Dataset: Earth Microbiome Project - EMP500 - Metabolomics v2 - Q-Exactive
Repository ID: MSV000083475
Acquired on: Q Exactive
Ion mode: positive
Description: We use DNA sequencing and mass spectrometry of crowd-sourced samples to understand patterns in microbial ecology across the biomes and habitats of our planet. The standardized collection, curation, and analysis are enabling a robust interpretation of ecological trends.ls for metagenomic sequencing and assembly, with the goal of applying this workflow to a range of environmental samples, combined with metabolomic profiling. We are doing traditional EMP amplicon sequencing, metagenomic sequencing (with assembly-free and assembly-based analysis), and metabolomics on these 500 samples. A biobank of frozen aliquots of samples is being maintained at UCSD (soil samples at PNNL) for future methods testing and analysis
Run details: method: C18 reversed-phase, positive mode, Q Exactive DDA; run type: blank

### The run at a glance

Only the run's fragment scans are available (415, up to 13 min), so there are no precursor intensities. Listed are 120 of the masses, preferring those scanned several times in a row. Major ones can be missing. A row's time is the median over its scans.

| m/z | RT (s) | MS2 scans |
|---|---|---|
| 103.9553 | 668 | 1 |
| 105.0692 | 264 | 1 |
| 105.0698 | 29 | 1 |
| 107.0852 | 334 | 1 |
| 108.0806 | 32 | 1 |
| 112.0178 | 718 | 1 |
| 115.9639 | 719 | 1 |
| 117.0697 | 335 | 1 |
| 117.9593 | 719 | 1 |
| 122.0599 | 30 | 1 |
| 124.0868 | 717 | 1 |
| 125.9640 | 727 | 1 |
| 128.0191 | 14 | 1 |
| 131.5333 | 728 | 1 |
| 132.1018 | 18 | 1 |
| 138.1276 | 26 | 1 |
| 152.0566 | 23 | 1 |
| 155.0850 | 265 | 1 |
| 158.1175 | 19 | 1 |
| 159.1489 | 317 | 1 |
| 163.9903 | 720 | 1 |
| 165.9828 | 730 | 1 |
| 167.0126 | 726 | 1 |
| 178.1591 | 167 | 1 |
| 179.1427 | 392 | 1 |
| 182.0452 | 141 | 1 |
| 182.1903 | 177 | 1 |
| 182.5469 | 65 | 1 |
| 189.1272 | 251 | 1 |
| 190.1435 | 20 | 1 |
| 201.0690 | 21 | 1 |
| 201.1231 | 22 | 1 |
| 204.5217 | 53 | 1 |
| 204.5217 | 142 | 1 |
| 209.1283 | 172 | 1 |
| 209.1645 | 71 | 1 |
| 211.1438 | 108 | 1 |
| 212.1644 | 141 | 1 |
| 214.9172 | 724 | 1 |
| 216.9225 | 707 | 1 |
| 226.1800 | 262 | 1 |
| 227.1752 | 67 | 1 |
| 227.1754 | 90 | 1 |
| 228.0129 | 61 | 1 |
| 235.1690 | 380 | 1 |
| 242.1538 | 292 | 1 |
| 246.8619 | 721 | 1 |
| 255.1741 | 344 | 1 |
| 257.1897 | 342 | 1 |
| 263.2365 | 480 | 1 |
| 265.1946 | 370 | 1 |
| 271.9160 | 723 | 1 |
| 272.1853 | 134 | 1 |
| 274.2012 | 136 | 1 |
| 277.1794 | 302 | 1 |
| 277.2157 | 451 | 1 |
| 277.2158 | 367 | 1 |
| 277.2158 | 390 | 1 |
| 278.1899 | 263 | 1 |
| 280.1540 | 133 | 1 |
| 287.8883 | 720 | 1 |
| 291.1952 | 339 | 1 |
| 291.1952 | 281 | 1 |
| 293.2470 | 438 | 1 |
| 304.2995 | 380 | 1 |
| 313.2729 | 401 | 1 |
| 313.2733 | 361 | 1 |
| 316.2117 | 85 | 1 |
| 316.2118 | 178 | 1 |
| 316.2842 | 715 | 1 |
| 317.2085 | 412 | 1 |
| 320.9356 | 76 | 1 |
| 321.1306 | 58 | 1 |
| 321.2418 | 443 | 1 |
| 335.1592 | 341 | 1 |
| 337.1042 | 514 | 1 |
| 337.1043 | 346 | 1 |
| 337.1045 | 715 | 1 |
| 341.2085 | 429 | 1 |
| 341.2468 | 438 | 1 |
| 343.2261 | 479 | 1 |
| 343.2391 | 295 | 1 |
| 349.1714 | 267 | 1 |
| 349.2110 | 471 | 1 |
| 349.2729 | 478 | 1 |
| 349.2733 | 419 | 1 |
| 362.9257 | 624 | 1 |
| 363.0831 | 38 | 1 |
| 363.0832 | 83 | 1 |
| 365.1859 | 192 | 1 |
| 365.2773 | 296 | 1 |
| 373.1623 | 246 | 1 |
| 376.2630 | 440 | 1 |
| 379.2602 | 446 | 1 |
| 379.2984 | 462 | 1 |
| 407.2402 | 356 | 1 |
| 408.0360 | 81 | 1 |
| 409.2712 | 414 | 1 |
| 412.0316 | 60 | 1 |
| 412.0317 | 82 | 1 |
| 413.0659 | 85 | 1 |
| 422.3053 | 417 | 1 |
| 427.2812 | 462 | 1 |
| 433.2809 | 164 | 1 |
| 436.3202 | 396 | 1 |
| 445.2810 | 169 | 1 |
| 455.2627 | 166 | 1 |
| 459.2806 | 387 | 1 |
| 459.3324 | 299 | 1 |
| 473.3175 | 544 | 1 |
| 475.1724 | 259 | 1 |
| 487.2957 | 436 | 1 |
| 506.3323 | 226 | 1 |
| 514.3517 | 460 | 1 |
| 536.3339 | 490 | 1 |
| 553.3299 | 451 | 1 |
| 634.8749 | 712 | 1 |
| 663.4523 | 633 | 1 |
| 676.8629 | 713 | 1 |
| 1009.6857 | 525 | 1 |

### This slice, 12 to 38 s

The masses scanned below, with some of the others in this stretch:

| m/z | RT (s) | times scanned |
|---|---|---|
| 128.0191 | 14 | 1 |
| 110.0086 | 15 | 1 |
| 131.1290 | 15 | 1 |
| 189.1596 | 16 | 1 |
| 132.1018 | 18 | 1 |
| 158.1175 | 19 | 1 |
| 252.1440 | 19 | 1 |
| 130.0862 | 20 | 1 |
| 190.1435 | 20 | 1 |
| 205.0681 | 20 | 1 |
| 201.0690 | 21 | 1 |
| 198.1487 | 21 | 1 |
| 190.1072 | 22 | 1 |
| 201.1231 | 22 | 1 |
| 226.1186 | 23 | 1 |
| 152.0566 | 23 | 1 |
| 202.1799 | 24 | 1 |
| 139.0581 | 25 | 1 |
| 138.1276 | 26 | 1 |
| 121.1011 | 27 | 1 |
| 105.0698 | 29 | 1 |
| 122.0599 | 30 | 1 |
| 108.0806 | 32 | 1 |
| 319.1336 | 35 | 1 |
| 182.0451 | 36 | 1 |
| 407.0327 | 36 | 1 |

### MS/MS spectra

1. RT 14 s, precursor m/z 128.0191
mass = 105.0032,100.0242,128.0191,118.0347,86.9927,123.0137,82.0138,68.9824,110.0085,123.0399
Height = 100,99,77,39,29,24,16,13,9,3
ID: Likely magnesium adduct ion: MgC3H6NO3+. Estimated probability 0.73.

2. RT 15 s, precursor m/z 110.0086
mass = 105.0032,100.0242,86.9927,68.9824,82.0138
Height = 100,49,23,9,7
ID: Likely magnesium adduct ion: MgC3H4NO2+. Estimated probability 0.96.

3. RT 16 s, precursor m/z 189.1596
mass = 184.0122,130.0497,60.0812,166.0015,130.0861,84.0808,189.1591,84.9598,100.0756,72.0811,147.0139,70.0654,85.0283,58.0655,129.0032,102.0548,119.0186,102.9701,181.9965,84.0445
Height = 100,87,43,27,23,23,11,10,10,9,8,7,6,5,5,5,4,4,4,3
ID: The ion is C9H21N2O2+. A better scan would help confirm this. Much of the strong signal is not assigned to this ion.

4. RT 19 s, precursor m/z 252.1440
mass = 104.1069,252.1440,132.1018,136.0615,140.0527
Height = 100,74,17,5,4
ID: Ion C10H22NO6+, likely [M]+ of C10H22NO6; structure open. Estimated probability 0.80.
Structure candidates for C10H22NO6 [M]+, most likely first: C[N+](C)(C)CCOC(=O)C(O)C(O)C(O)CO (in silico): 20%; not listed: 80%
Peak assignments: 252.1440 = C10H22NO6+ (precursor); 132.1018 = C6H14NO2+; 104.1069 = C5H14NO+

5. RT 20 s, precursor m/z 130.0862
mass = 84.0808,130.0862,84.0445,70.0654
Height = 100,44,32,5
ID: [M+H]+ of C6H11NO2; best candidate, uncertain: Pipecolic acid, O=C(O)C1CCCCN1. Estimated probability 0.70. Likely class: Carboxylic acids and derivatives.
Structure candidates for C6H11NO2 [M+H]+, most likely first: Pipecolic acid, O=C(O)C1CCCCN1: 70%; not listed: 30%
Peak assignments: 130.0862 = C6H12NO2+ (precursor); 84.0808 = C5H10N+ (loss of CH2O2); 84.0445 = C4H6NO+ (loss of C2H6O); 70.0654 = C4H8N+ (loss of C2H4O2)

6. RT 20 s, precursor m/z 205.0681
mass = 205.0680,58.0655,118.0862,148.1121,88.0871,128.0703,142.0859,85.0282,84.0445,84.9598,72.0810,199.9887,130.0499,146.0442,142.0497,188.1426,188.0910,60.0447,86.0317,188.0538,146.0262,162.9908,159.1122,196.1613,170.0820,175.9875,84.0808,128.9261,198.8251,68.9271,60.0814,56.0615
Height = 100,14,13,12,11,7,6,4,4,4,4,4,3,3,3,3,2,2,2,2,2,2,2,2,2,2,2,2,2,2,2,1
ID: Fragments with one fitting formula: 130.0499 C5H8NO3+, 128.0703 C6H10NO2+, 84.0808 C5H10N+, 84.0445 C4H6NO+, 60.0447 C2H6NO+, 58.0655 C3H8N+. No confident formula. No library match.

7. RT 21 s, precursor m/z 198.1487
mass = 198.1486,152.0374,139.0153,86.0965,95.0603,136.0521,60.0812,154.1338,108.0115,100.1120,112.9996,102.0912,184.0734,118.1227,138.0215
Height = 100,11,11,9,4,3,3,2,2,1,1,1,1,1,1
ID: Best ion formula, uncertain: C11H20NO2+. A better scan would help confirm this.

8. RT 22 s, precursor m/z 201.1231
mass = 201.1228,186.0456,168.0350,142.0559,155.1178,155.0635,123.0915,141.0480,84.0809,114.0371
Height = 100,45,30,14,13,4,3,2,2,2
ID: The ion is C9H17N2O3+. A better scan would help confirm this.

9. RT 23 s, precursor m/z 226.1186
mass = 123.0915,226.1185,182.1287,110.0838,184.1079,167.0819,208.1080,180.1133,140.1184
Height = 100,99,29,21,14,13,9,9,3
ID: Ion C10H16N3O3+, likely [M+H]+ of C10H15N3O3; structure open. Estimated probability 0.99. Likely class: Carboxylic acids and derivatives.
Structure candidates for C10H15N3O3 [M+H]+, most likely first: CC(=O)NC(Cc1cnc(C)n1C)C(=O)O (in silico): 14%; CC(=O)NC(Cc1c(C)ncn1C)C(=O)O (in silico): 3%; not listed: 83%
Peak assignments: 226.1185 = C10H16N3O3+ (precursor); 208.1080 = C10H14N3O2+ (loss of H2O); 184.1079 = C8H14N3O2+ (loss of C2H2O); 182.1287 = C9H16N3O+ (loss of CO2); 180.1133 = C9H14N3O+ (loss of CH2O2); 167.0819 = C8H11N2O2+ (loss of C2H5NO); 123.0915 = C7H11N2+

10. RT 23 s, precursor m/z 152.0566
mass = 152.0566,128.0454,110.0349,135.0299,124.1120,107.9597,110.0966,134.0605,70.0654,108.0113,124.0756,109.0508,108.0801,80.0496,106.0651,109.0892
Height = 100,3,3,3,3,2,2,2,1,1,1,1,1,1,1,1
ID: The ion is C5H6N5O+.

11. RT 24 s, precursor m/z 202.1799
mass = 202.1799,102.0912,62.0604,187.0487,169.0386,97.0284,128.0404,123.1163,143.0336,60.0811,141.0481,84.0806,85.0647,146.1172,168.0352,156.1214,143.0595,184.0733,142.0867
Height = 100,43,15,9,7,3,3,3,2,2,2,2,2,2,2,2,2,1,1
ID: [M+H]+ of C11H23NO2, probably 4-Hydroxy-1-(2-hydroxyethyl)-2,2,6,6-tetramethylpiperidine, CC1(C)CC(O)CC(C)(C)N1CCO. Estimated probability 0.74.
Structure candidates for C11H23NO2 [M+H]+, most likely first: 4-Hydroxy-1-(2-hydroxyethyl)-2,2,6,6-tetramethylpiperidine, CC1(C)CC(O)CC(C)(C)N1CCO: 74%; 1-(2-hydroxyethyl)-2,2,5,6-tetramethylpiperidin-4-ol, CC1C(O)CC(C)(C)N(CCO)C1C: 4%; 1-(2-hydroxyethyl)-2,2,5,5-tetramethylpiperidin-4-ol, CC1(C)CN(CCO)C(C)(C)CC1O: 4%; not listed: 18%
Peak assignments: 202.1799 = C11H24NO2+ (precursor); 146.1172 = C7H16NO2+ (loss of C4H8); 123.1163 = C9H15+; 102.0912 = C5H12NO+; 85.0647 = C5H9O+; 84.0806 = C5H10N+ tetrahydropyridinium (piperidine type); 62.0604 = C2H8NO+; 60.0811 = C3H10N+

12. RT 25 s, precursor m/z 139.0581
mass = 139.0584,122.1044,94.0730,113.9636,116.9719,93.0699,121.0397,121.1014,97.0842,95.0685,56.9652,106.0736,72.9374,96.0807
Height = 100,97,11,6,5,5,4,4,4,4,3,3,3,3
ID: The ion is C7H8NO2+. What was isolated is the M+1 isotope of that ion.

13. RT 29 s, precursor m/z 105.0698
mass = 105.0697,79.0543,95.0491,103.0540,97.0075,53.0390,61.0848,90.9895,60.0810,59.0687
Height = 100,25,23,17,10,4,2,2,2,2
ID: The ion is C8H9+. A better scan would help confirm this.

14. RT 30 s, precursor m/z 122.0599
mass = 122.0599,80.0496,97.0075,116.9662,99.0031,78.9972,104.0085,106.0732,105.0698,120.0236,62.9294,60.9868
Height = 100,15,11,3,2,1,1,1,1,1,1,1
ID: The ion is C7H8NO+. Estimated probability 0.95.
Structure candidates, most likely first: 3-acetylpyridine, CC(=O)c1cccnc1 as [M+H]+: 25%; 1-pyridin-1-ium-1-ylethanone, CC(=O)[n+]1ccccc1 as [M]+: 11%; 2-Acetylpyridine, CC(=O)c1ccccn1 as [M+H]+: 10%; Verrucarin E, CC(=O)c1c[nH]cc1CO as [M+H-H2O]+: 4%; not listed: 50%
Peak assignments: 122.0599 = C7H8NO+ (precursor); 80.0496 = C5H6N+ (loss of C2H2O)

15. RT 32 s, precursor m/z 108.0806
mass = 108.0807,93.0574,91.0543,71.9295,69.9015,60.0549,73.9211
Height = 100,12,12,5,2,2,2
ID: Ion C7H10N+, likely [M+H]+ of C7H9N; structure open. Estimated probability 0.98. Likely class: Benzene and substituted derivatives.
Structure candidates for C7H9N [M+H]+, most likely first: o-Toluidine, Cc1ccccc1N: 49%; 4-Methylaniline, Cc1ccc(N)cc1: 17%; not listed: 34%
Peak assignments: 108.0807 = C7H10N+ (precursor); 93.0574 = C6H7N+•; 91.0543 = C7H7+ (loss of NH3)

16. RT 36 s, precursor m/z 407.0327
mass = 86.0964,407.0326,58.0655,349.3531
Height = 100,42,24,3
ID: Ion C15H25Br2N2O+, likely [M+H]+ of C15H24Br2N2O; structure open. Estimated probability 0.79. Likely class: Benzene and substituted derivatives.
Structure candidates for C15H24Br2N2O [M+H]+, most likely first: Aplysamine-1, CN(C)CCCOc1c(Br)cc(CCN(C)C)cc1Br: 46%; CNCCCc1cc(Br)c(OCCCN(C)C)c(Br)c1 (in silico): 3%; not listed: 51%
Peak assignments: 407.0326 = C15H25Br2N2O+ (precursor); 86.0964 = C5H12N+; 58.0655 = C3H8N+

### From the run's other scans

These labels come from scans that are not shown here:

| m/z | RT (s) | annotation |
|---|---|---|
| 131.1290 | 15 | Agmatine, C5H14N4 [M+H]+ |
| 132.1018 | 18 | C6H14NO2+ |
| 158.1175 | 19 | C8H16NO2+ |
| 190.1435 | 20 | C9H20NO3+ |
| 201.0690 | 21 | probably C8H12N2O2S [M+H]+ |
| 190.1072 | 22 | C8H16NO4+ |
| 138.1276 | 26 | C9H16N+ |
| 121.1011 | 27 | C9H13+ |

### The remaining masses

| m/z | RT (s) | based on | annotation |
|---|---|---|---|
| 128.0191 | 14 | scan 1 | probably a magnesium adduct ion |
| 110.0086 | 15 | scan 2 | probably a magnesium adduct ion |
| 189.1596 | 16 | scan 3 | probably C9H21N2O2+ (the spectrum may be mixed) |
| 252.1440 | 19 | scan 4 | probably C10H22NO6 [M]+ |
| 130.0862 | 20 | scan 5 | tentatively Pipecolic acid, C6H11NO2 [M+H]+ |
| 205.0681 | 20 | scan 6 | no label |
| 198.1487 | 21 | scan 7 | tentatively C11H20NO2+ |
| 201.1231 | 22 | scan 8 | probably C9H17N2O3+ |
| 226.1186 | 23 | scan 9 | probably C10H15N3O3 [M+H]+ |
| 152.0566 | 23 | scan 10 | probably C5H6N5O+ |
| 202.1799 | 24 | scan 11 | likely 4-Hydroxy-1-(2-hydroxyethyl)-2,2,6,6-tetramethylpiperidine, C11H23NO2 [M+H]+, usually a lab contaminant |
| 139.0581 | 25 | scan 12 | perhaps an isotope peak of C7H8NO2+ |
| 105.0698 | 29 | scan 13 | probably C8H9+ |
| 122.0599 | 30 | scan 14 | C7H8NO+ |
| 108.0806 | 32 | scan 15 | probably C7H9N [M+H]+ |
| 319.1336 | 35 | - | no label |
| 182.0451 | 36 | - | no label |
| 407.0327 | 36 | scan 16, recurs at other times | probably C15H24Br2N2O [M+H]+ (perhaps background, or a peak's tail) |